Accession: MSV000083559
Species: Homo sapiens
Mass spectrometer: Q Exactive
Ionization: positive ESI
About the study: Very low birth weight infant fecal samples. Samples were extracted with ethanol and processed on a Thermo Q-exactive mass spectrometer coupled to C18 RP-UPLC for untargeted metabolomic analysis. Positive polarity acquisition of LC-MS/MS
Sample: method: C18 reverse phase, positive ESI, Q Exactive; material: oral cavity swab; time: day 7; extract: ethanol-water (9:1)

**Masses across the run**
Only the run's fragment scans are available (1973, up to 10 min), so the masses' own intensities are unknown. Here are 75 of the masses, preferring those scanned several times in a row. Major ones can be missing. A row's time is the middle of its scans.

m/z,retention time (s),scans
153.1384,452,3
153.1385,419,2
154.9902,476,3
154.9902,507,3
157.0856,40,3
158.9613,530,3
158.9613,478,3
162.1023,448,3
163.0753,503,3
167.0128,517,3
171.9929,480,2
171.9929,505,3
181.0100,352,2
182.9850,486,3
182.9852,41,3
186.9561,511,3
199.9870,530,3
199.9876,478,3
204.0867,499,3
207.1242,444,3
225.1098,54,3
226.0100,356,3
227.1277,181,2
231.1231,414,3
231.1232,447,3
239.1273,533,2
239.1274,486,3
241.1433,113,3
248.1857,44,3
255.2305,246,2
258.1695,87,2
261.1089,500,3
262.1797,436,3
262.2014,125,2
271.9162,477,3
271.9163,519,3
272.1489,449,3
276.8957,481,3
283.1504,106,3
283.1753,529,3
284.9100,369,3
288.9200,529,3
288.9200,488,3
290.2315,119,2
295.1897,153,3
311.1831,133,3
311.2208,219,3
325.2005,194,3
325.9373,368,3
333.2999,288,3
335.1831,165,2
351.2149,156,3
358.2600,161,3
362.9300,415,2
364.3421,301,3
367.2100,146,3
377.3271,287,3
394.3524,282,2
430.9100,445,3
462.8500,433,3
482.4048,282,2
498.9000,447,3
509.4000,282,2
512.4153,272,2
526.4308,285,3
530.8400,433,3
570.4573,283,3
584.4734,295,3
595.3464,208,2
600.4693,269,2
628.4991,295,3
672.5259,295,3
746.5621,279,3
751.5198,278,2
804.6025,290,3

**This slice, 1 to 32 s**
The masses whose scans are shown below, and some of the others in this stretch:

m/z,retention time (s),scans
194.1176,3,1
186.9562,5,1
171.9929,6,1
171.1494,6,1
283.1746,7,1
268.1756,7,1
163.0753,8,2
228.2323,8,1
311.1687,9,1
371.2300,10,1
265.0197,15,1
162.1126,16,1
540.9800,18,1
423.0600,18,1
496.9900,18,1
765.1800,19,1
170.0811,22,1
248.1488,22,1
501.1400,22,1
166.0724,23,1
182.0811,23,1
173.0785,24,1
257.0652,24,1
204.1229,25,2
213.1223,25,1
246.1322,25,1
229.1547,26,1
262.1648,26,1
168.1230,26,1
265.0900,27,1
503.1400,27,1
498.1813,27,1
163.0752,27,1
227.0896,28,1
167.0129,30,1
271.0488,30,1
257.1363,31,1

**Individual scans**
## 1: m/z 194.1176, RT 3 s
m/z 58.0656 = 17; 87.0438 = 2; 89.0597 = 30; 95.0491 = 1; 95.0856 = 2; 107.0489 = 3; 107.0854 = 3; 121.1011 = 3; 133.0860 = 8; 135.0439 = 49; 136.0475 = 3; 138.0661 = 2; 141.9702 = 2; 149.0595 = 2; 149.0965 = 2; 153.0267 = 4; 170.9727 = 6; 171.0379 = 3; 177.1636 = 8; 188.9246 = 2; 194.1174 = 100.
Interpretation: Composition C11H16NO2+; not identified further. (p = 1.00).
Annotated peaks:
  58.0656 C3H8N+
  95.0856 C7H11+ (loss of C4H5NO2)
  107.0489 C7H7O+ (loss of C4H9NO)
  107.0854 C8H11+ (loss of C3H5NO2)
  121.1011 C9H13+ (loss of C2H3NO2)
  135.0439 C8H7O2+ (loss of C3H9N)
  194.1174 precursor
Ranked candidates for C11H16NO2 [M]+:
  (4-carboxyphenyl)methyl-trimethylazanium, C[N+](C)(C)Cc1ccc(C(=O)O)cc1 15%
  other 85%

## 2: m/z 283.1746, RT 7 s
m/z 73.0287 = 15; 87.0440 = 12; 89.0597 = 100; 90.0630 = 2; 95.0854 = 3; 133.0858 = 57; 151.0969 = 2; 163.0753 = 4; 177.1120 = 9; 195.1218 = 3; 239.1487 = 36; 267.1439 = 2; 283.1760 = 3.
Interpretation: Level 2: Hexaethylene glycol | C12H26O7 | [M+H]+ | OCCOCCOCCOCCOCCOCCO.
Annotated peaks:
  87.0440 C4H7O2+
  89.0597 C4H9O2+
  133.0858 C6H13O3+
  151.0969 C6H15O4+
  177.1120 C8H17O4+
  195.1218 C8H19O5+ (loss of C4H8O2)
  239.1487 C10H23O6+ (loss of C2H4O)
  283.1760 precursor

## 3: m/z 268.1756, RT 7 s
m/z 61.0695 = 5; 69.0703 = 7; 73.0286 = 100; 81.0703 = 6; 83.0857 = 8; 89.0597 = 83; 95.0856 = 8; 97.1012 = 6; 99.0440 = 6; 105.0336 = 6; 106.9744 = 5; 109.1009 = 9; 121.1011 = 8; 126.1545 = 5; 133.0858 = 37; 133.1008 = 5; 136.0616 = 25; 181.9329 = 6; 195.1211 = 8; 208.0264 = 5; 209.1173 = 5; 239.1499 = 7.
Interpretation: Ion C11H26NO6+, likely [M+NH4]+ of C11H22O6; structure open. (p = 0.93).
Annotated peaks:
  69.0703 C5H9+
  73.0286 C3H5O2+
  81.0703 C6H9+
  83.0857 C6H11+
  89.0597 C4H9O2+
  95.0856 C7H11+
  97.1012 C7H13+
  99.0440 C5H7O2+
  105.0336 C7H5O+
  109.1009 C8H13+
  121.1011 C9H13+
  133.0858 C6H13O3+
  133.1008 C10H13+
  239.1499 C10H23O6+ (loss of CH3N)
Ranked candidates for C11H22O6 [M+NH4]+:
  CCOCCOCCOCCOCCOC=O (in silico) 10%
  3-[2-[2-[2-(2-hydroxyethoxy)ethoxy]ethoxy]ethoxy]propanal, O=CCCOCCOCCOCCOCCO 9%
  2-[2-[2-[2-(oxiran-2-ylmethoxy)ethoxy]ethoxy]ethoxy]ethanol, OCCOCCOCCOCCOCC1CO1 4%
  other 77%

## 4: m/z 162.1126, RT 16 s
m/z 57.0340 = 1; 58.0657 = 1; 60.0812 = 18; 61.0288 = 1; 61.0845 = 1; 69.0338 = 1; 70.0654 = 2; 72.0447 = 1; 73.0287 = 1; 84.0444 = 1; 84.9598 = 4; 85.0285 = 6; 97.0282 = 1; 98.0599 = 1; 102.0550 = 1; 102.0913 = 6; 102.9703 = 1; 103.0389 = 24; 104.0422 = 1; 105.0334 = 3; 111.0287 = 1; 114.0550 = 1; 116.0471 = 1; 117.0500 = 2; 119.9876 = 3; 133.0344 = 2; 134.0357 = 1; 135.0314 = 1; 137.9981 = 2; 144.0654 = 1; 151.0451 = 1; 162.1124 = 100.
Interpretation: Composition C7H16NO3+; not identified further. (p = 1.00).
Annotated peaks:
  60.0812 C3H10N+
  61.0288 C2H5O2+
  70.0654 C4H8N+ (loss of C3H8O3)
  73.0287 C3H5O2+ (loss of C4H11NO)
  84.0444 C4H6NO+
  85.0285 C4H5O2+
  102.0913 C5H12NO+ (loss of C2H4O2)
  103.0389 C4H7O3+ (loss of C3H9N)
  162.1124 precursor

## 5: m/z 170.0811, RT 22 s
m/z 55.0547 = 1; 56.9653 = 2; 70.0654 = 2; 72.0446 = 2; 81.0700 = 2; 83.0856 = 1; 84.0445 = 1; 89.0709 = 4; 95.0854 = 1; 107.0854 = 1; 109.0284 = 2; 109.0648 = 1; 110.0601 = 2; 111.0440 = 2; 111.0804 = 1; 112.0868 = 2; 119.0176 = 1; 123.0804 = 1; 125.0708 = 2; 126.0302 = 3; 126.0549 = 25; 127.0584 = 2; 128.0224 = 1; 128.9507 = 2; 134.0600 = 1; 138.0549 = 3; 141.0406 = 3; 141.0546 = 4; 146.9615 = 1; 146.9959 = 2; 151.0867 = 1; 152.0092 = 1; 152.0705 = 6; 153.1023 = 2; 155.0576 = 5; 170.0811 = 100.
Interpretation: Composition C8H12NO3+; not identified further. (p = 1.00).
Annotated peaks:
  55.0547 C4H7+
  70.0654 C4H8N+
  72.0446 C3H6NO+ (loss of C5H6O2)
  81.0700 C6H9+ (loss of C2H3NO3)
  83.0856 C6H11+ (loss of C2HNO3)
  84.0445 C4H6NO+ (loss of C4H6O2)
  95.0854 C7H11+ (loss of CHNO3)
  109.0284 C6H5O2+ (loss of C2H7NO)
  109.0648 C7H9O+ (loss of CH3NO2)
  110.0601 C6H8NO+ (loss of C2H4O2)
  111.0440 C6H7O2+ (loss of C2H5NO)
  111.0804 C7H11O+ (loss of CHNO2)
  126.0302 C6H6O3+•
  126.0549 C6H8NO2+ (loss of C2H4O)
  134.0600 C8H8NO+ (loss of 2 H2O)
  138.0549 C7H8NO2+ (loss of CH4O)
  141.0546 C7H9O3+ (loss of CH3N)
  152.0705 C8H10NO2+ (loss of H2O)
  155.0576 C7H9NO3+•
  170.0811 precursor
Ranked candidates for C8H12NO3 [M+H]+:
  1-(2-hydroxyethyl)-2-methylpyridin-1-ium-3,4-diol, Cc1c(O)c(O)cc[n+]1CCO 31%
  other 69%

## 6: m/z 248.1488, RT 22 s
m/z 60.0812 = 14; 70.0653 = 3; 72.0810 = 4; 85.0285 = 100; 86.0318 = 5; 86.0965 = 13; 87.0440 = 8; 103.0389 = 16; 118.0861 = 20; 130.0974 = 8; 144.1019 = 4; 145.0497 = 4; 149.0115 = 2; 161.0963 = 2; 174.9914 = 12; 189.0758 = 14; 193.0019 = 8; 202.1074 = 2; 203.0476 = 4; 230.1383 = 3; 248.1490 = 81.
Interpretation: [M+H]+ of CAR 4:0;O, C11H21NO5 (rule-based lipid annotation).
Annotated peaks:
  60.0812 C3H10N+
  72.0810 C4H10N+
  85.0285 C4H5O2+
  86.0965 C5H12N+
  87.0440 C4H7O2+
  103.0389 C4H7O3+
  118.0861 C5H12NO2+
  145.0497 C6H9O4+
  189.0758 C8H13O5+ (loss of C3H9N)
  248.1490 precursor

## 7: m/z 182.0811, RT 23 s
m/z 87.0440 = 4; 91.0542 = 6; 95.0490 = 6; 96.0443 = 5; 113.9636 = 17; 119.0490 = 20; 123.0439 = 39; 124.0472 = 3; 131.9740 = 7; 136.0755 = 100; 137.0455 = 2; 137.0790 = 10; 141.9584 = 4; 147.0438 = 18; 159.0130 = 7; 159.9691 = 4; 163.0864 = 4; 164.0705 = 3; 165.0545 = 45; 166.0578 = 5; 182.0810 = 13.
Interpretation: Neutral formula C9H11NO3 ([M+H]+); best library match Tyrosine, SMILES NC(Cc1ccc(O)cc1)C(=O)O.
Annotated peaks:
  91.0542 C7H7+ (loss of C2H5NO3)
  95.0490 C6H7O+ (loss of C3H5NO2)
  119.0490 C8H7O+ (loss of CH5NO2)
  123.0439 C7H7O2+ (loss of C2H5NO)
  136.0755 C8H10NO+ (loss of CH2O2)
  147.0438 C9H7O2+ (loss of H2O + NH3)
  165.0545 C9H9O3+ (loss of NH3)
  182.0810 precursor

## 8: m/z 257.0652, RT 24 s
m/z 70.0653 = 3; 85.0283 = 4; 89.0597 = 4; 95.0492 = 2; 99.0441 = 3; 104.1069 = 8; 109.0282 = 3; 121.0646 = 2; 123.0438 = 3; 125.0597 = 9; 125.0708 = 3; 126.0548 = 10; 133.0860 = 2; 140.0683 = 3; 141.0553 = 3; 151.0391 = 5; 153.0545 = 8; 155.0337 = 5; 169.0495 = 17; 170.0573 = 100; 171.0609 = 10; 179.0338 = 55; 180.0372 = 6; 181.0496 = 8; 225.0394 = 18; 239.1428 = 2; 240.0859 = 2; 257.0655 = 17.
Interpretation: Ion C11H13O7+, likely [M+H]+ of C11H12O7; structure open. (p = 0.74).
Annotated peaks:
  85.0283 C4H5O2+
  89.0597 C4H9O2+
  125.0597 C7H9O2+
  151.0391 C8H7O3+
  153.0545 C8H9O3+
  155.0337 C7H7O4+
  169.0495 C8H9O4+ (loss of C3H4O3)
  170.0573 C8H10O4+•
  179.0338 C9H7O4+ (loss of C2H6O3)
  181.0496 C9H9O4+ (loss of C2H4O3)
  225.0394 C10H9O6+ (loss of CH4O)
  257.0655 precursor

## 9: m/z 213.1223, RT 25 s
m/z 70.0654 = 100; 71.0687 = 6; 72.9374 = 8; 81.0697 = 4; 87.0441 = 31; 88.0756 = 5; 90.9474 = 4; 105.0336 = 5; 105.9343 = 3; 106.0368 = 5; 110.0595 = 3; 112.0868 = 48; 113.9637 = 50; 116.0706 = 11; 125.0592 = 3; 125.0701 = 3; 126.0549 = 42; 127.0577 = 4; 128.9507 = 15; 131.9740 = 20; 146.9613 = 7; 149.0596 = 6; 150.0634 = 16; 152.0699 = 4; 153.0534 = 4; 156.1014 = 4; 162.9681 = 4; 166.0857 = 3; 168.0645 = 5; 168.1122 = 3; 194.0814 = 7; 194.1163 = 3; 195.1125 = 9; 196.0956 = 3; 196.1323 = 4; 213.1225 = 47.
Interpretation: Tentatively Pro-Pro, O=C(O)C1CCCN1C(=O)C1CCCN1 or a related isomer (C10H16N2O3, [M+H]+). (p = 0.61).
Annotated peaks:
  70.0654 C4H8N+
  87.0441 C4H7O2+
  88.0756 C4H10NO+
  105.0336 C7H5O+
  116.0706 C5H10NO2+ (loss of C5H7NO)
  126.0549 C6H8NO2+ (loss of C4H9NO)
  149.0596 C9H9O2+
  168.0645 C8H10NO3+ (loss of C2H7N)
  195.1125 C10H15N2O2+ (loss of H2O)
  213.1225 precursor

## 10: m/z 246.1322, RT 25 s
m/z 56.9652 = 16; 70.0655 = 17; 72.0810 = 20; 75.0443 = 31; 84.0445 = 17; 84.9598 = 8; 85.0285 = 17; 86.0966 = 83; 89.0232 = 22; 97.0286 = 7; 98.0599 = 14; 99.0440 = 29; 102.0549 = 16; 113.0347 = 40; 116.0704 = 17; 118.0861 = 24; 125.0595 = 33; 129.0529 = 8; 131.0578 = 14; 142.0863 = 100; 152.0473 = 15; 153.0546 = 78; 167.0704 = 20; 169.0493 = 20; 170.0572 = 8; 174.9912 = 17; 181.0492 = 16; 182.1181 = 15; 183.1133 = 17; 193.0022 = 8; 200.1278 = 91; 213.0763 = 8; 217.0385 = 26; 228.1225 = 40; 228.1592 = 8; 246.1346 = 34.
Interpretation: Best ion formula, uncertain: C11H20NO5+. (p = 0.76).
Annotated peaks:
  70.0655 C4H8N+
  72.0810 C4H10N+
  75.0443 C3H7O2+
  84.0445 C4H6NO+
  85.0285 C4H5O2+
  86.0966 C5H12N+
  89.0232 C3H5O3+
  97.0286 C5H5O2+
  98.0599 C5H8NO+
  99.0440 C5H7O2+
  102.0549 C4H8NO2+
  116.0704 C5H10NO2+
  118.0861 C5H12NO2+
  125.0595 C7H9O2+
  142.0863 C7H12NO2+
  152.0473 C8H8O3+•
  153.0546 C8H9O3+
  167.0704 C9H11O3+
  169.0493 C8H9O4+
  182.1181 C10H16NO2+ (loss of CH2O2 + H2O)
  200.1278 C10H18NO3+ (loss of CH2O2)
  228.1225 C11H18NO4+ (loss of H2O)
  246.1346 precursor

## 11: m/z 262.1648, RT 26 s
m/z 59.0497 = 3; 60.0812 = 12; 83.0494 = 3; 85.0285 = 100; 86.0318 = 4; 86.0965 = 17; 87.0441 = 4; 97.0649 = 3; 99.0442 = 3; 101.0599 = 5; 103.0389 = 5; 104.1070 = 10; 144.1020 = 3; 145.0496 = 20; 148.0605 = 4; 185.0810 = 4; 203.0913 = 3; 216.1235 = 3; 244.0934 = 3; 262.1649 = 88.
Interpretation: Lipid: CAR 5:0;O (C12H23NO5, [M+H]+).
Annotated peaks:
  60.0812 C3H10N+
  85.0285 C4H5O2+
  86.0965 C5H12N+
  101.0599 C5H9O2+
  103.0389 C4H7O3+
  104.1070 C5H14NO+
  145.0496 C6H9O4+
  185.0810 C9H13O4+
  262.1649 precursor

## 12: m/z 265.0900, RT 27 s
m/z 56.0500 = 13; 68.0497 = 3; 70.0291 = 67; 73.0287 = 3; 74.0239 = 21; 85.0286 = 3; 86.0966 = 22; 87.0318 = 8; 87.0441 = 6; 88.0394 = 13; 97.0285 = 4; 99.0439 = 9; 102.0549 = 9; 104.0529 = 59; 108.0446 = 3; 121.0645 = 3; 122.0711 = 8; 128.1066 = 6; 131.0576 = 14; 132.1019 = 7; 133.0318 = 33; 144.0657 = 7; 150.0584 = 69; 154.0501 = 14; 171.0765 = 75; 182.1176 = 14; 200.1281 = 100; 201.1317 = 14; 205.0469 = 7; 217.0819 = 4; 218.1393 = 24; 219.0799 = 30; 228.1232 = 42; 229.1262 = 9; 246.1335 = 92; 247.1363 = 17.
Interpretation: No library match. No formula scored well. Fragments with one fitting formula: 144.0657 C6H10NO3+, 102.0549 C4H8NO2+, 88.0394 C3H6NO2+, 87.0441 C4H7O2+, 86.0966 C5H12N+, 74.0239 C2H4NO2+, 70.0291 C3H4NO+, 56.0500 C3H6N+. Commonly read as 86.0966 (leucine or isoleucine immonium), though other structures fit.

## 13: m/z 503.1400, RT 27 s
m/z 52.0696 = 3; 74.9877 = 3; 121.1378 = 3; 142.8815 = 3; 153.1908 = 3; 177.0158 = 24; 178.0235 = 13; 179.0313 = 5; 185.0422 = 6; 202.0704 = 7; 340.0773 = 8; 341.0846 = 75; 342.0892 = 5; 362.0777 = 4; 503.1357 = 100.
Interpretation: Ion C19H28NaO14+, likely [M+Na]+ of C19H28O14; structure open. (p = 0.98).
Annotated peaks:
  177.0158 C7H6NaO4+
  178.0235 C7H7NaO4+•
  179.0313 C7H8NaO4+
  185.0422 C6H10NaO5+
  340.0773 C13H17NaO9+•
  341.0846 C13H18NaO9+
  503.1357 precursor
Ranked candidates for C19H28O14 [M+Na]+:
  COc1cc(O)cc(OC2OC(CO)C(O)C(O)C2O)c1OC1OC(CO)C(O)C(O)C1O (in silico) 11%
  COc1c(OC2OC(CO)C(O)C(O)C2O)ccc(OC2OC(CO)C(O)C(O)C2O)c1O (in silico) 4%
  COc1cc(OC2OC(CO)C(O)C(O)C2O)cc(O)c1OC1OC(CO)C(O)C(O)C1O (in silico) 4%
  other 81%

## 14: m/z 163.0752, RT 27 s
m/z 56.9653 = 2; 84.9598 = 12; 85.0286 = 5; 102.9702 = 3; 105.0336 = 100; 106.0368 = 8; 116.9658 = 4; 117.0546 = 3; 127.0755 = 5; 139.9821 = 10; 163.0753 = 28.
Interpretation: Composition C10H11O2+; not identified further. (p = 1.00).
Annotated peaks:
  85.0286 C4H5O2+ (loss of C6H6)
  105.0336 C7H5O+ (loss of C3H6O)
  163.0753 precursor
Ranked candidates:
  Benzoylacetone, CC(=O)CC(=O)c1ccccc1 as [M+H]+ 26%
  3-hydroxypropyl benzoate, O=C(OCCCO)c1ccccc1 as [M+H-H2O]+ 6%
  Allyl benzoate, C=CCOC(=O)c1ccccc1 as [M+H]+ 6%
  CC(C)C(=O)c1ccc(O)c(O)c1 as [M+H-H2O]+ 4%
  other 58%

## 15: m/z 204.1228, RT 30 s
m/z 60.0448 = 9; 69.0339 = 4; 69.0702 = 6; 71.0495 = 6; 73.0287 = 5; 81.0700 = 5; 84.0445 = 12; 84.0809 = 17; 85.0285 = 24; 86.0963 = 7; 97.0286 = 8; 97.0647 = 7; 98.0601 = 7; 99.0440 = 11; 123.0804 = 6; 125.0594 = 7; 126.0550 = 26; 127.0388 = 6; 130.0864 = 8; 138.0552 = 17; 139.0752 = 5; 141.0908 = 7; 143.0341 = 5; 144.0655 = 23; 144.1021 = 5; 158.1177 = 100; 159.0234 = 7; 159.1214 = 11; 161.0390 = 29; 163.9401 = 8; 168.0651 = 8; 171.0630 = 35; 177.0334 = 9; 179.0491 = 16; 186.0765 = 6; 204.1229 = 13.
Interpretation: Composition C9H18NO4+; not identified further. (p = 1.00).
Annotated peaks:
  60.0448 C2H6NO+
  69.0339 C4H5O+
  69.0702 C5H9+
  71.0495 C4H7O+
  73.0287 C3H5O2+
  81.0700 C6H9+
  84.0445 C4H6NO+
  84.0809 C5H10N+
  85.0285 C4H5O2+
  86.0963 C5H12N+
  97.0286 C5H5O2+
  97.0647 C6H9O+
  98.0601 C5H8NO+
  99.0440 C5H7O2+
  123.0804 C8H11O+
  125.0594 C7H9O2+
  126.0550 C6H8NO2+
  127.0388 C6H7O3+
  130.0864 C6H12NO2+ (loss of C3H6O2)
  138.0552 C7H8NO2+
  139.0752 C8H11O2+
  141.0908 C8H13O2+ (loss of CH5NO2)
  144.0655 C6H10NO3+ (loss of C3H8O)
  144.1021 C7H14NO2+ (loss of C2H4O2)
  158.1177 C8H16NO2+ (loss of CH2O2)
  204.1229 precursor

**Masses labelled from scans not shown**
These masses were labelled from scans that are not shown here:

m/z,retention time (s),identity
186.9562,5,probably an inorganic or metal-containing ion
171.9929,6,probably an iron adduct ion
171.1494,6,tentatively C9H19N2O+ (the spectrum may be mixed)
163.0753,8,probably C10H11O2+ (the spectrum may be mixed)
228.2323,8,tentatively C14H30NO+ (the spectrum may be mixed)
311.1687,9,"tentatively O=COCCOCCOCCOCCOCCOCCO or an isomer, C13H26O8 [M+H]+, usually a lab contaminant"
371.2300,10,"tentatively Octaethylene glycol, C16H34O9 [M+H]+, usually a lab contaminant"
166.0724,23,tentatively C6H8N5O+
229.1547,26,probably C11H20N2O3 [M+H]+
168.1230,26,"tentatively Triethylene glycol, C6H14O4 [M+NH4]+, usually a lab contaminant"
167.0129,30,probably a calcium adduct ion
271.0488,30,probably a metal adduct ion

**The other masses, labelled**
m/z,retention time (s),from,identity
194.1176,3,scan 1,C11H16NO2+
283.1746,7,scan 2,"putatively Hexaethylene glycol, C12H26O7 [M+H]+, usually a lab contaminant"
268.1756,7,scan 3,probably C11H22O6 [M+NH4]+
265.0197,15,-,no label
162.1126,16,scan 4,C7H16NO3+
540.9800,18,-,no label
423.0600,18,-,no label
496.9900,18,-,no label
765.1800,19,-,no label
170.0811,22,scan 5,C8H12NO3+
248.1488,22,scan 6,"CAR 4:0;O, C11H21NO5 [M+H]+"
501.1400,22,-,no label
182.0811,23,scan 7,"putatively Tyrosine, C9H11NO3 [M+H]+"
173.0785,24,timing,"probably [M+Na]+ of the molecule that gives 168.1230 (tentatively Triethylene glycol), usually a lab contaminant"
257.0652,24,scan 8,probably C11H12O7 [M+H]+
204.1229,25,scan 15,C9H18NO4+
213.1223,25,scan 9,"tentatively Pro-Pro or an isomer, C10H16N2O3 [M+H]+"
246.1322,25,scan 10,tentatively C11H20NO5+
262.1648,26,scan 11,"CAR 5:0;O, C12H23NO5 [M+H]+"
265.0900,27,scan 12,no label
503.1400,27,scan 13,probably C19H28O14 [M+Na]+
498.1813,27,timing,probably [M+NH4]+ of the molecule that gives 503.1400 (C19H28O14)
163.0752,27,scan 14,C10H11O2+
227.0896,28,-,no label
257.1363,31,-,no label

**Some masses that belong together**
- At 26 s, 2 masses probably come from one molecule, tentatively Triethylene glycol (C6H14O4), usually a lab contaminant: 168.1230 [M+NH4]+ and 173.0785 [M+Na]+.
- At 27 s, 2 masses probably come from one molecule, C19H28O14: 503.1400 [M+Na]+ and 498.1813 [M+NH4]+.